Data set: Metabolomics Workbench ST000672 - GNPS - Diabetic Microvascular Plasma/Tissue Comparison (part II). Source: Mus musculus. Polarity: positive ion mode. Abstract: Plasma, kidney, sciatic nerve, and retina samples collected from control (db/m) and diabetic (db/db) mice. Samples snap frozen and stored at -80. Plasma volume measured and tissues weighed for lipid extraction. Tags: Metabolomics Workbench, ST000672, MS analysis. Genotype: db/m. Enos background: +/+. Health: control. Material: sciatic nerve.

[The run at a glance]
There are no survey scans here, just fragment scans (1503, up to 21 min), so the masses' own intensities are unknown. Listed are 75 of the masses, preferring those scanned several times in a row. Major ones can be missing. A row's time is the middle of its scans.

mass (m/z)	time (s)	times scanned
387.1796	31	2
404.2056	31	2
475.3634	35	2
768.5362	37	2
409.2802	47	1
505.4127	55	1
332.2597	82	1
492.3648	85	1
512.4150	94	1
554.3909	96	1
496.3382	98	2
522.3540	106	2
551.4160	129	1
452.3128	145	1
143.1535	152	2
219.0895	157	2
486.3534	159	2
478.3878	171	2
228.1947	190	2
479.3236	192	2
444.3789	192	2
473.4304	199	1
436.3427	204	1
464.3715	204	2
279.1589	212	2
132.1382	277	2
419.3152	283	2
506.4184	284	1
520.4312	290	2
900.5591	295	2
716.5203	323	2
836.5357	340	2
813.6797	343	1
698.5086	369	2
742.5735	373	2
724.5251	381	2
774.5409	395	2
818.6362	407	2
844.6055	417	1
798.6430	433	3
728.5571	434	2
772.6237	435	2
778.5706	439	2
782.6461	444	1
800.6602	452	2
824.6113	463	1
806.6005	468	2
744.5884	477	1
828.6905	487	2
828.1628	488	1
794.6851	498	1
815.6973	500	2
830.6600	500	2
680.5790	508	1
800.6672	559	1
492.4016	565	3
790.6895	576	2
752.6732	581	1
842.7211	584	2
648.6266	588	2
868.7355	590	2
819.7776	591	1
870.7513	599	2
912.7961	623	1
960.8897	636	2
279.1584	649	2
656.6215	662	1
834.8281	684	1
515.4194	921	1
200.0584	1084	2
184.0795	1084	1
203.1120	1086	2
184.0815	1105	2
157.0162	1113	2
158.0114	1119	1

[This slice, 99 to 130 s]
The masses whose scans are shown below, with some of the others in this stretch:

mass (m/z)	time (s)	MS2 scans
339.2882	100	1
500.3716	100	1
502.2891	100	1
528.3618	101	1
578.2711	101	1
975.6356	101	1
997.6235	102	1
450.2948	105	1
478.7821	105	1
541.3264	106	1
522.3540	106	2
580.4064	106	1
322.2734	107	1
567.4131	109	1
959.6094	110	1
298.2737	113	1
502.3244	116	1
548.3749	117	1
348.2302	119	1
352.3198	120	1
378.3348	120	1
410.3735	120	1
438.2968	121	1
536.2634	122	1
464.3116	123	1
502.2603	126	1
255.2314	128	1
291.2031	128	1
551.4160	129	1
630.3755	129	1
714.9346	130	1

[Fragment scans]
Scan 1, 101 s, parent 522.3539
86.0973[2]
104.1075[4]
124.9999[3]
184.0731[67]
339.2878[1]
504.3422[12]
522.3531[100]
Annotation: LPC 18:1, C26H52NO7P, [M+H]+; lysophosphatidylcholine by its class-specific fragments.
Peak assignments: 104.1075 C5H14NO+ | 124.9999 C2H6O4P+ | 184.0731 C5H15NO4P+ | 504.3422 C26H51NO6P+ | 522.3531 precursor

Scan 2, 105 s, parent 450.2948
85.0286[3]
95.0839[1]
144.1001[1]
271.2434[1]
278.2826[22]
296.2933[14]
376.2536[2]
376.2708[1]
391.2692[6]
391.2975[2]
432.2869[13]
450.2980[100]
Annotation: Tentative composition C22H45NO6P+. (p = 0.77).
Peak assignments: 85.0286 C4H5O2+ | 271.2434 C20H31+ | 278.2826 C19H36N+ | 296.2933 C19H38NO+ | 391.2975 C21H44O4P+ | 432.2869 C22H43NO5P+ | 450.2980 precursor

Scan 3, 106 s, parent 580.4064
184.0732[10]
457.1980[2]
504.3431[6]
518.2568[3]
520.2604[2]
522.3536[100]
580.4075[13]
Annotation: Tentative composition C28H59N3O7P+. This scan alone may not settle the call. (p = 0.69).
Peak assignments: 184.0732 C5H15NO4P+ | 504.3431 C26H51NO6P+ | 522.3536 C26H53NO7P+ | 580.4075 precursor

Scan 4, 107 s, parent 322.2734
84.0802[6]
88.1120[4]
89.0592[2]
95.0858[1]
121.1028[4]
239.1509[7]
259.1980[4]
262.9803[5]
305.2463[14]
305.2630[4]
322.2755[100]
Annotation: Composition C20H36NO2+; not identified further. (p = 0.98).
Peak assignments: 84.0802 C5H10N+ | 88.1120 C5H14N+ | 95.0858 C7H11+ | 305.2463 C20H33O2+ | 322.2755 precursor

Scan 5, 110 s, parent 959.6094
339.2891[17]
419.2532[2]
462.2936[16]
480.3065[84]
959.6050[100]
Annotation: Tentative composition C46H93N2O14P2+. (p = 0.85).
Peak assignments: 339.2891 C21H39O3+ | 480.3065 C23H47NO7P+ | 959.6050 precursor

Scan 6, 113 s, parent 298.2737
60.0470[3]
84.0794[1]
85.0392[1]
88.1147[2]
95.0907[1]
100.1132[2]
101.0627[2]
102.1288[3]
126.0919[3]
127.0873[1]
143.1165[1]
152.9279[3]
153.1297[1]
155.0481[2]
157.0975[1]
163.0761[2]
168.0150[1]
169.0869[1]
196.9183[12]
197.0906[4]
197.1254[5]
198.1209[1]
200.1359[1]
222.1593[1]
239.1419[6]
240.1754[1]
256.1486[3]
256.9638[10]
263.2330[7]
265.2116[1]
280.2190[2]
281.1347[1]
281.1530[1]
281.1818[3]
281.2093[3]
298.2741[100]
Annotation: Tentative composition C18H36NO2+.

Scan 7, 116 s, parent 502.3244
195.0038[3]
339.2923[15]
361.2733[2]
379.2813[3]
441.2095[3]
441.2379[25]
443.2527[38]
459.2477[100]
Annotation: Tentative composition C24H50NNaO6P+. The call may need more than this one scan.

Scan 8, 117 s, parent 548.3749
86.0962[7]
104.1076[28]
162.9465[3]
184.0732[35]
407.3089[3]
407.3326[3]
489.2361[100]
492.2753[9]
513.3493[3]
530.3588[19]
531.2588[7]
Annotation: Small ions: 104.1076 C5H14NO+, 86.0962 C5H12N+. Commonly read as 104.1076 (choline), though other structures fit.

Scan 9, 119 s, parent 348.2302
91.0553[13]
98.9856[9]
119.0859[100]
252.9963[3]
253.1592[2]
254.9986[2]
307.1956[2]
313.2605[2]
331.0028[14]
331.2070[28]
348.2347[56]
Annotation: C24H30NO+; most likely C24H26O as [M+NH4]+. No structure assigned. (p = 0.90).
Peak assignments: 91.0553 C7H7+ | 119.0859 C9H11+ | 331.2070 C24H27O+ | 348.2347 precursor
Possible structures for C24H26O [M+NH4]+ (probability): 2,4-Bis(1-methyl-1-phenylethyl)phenol, CC(C)(c1ccccc1)c1ccc(O)c(C(C)(C)c2ccccc2)c1: 18% | 3,5-bis(2-phenylpropan-2-yl)phenol, CC(C)(c1ccccc1)c1cc(O)cc(C(C)(C)c2ccccc2)c1: 3% | none of these: 79%

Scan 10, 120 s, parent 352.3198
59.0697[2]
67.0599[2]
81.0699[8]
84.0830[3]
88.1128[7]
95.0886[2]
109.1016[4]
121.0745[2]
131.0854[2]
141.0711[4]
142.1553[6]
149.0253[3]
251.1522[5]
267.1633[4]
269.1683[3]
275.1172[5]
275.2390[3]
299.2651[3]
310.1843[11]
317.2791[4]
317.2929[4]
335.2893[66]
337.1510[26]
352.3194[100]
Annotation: Tentative composition C22H42NO2+.

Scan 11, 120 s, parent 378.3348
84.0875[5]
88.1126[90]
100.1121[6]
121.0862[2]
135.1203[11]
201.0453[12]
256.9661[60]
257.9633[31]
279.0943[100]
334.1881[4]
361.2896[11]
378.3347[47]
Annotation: Small ions: 100.1121 C6H14N+, 88.1126 C5H14N+.

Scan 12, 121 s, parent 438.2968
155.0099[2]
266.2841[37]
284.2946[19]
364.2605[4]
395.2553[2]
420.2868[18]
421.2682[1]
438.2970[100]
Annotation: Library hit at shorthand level: LPE O-16:1 | C21H44NO6P | [M+H]+. Double-bond position and branching are not determined.
Peak assignments: 155.0099 C3H8O5P+ | 266.2841 C18H36N+ | 284.2946 C18H38NO+ | 364.2605 C18H39NO4P+ | 420.2868 C21H43NO5P+ | 438.2970 precursor

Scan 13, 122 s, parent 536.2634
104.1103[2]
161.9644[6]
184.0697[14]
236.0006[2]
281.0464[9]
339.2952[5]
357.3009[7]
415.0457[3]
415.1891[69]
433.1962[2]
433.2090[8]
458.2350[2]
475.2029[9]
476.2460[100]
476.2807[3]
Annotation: Losses from the precursor: C2H4O2 to 476.2460. Tentative formulas, best first: C26H43NNaO7S+ 0.23.

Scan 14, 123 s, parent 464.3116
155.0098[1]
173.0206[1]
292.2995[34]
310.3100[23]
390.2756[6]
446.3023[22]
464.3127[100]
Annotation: Lipid LPE O-18:2 (C23H46NO6P, [M+H]+); chains and positions are not fixed. (p = 0.95).
Peak assignments: 292.2995 C20H38N+ | 310.3100 C20H40NO+ | 390.2756 C20H41NO4P+ | 446.3023 C23H45NO5P+ | 464.3127 precursor

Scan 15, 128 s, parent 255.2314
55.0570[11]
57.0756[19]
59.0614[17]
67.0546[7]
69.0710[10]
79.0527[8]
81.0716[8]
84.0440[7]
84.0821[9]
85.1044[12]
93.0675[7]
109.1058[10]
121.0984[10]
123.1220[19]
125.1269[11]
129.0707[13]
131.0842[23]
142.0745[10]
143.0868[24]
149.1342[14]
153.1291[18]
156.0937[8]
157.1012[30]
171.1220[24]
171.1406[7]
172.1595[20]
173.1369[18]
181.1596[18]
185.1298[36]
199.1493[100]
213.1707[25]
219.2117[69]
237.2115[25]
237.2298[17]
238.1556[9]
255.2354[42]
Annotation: Tentative composition C16H31O2+. Much of the strong signal is not assigned to this ion.

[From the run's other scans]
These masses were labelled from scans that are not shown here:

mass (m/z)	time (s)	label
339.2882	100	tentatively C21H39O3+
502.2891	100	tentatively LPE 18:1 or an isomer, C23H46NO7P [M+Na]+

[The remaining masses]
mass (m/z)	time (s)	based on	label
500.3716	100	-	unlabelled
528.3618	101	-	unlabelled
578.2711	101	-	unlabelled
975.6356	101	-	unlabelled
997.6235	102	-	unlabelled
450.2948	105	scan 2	tentatively C22H45NO6P+
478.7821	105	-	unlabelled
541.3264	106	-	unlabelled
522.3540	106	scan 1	LPC 18:1, C26H52NO7P [M+H]+
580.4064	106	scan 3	tentatively C28H59N3O7P+
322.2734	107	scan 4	C20H36NO2+
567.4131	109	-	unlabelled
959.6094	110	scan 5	tentatively C46H93N2O14P2+
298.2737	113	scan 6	tentatively C18H36NO2+
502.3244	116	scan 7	tentatively C24H50NNaO6P+
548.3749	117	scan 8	unlabelled
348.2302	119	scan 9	probably C24H26O [M+NH4]+
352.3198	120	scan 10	tentatively C22H42NO2+
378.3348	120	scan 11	unlabelled
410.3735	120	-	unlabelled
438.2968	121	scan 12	putatively LPE O-16:1, C21H44NO6P [M+H]+
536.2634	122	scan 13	unlabelled
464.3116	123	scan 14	LPE O-18:2, C23H46NO6P [M+H]+
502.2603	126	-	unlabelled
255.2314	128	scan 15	tentatively C16H31O2+ (the spectrum may be mixed)
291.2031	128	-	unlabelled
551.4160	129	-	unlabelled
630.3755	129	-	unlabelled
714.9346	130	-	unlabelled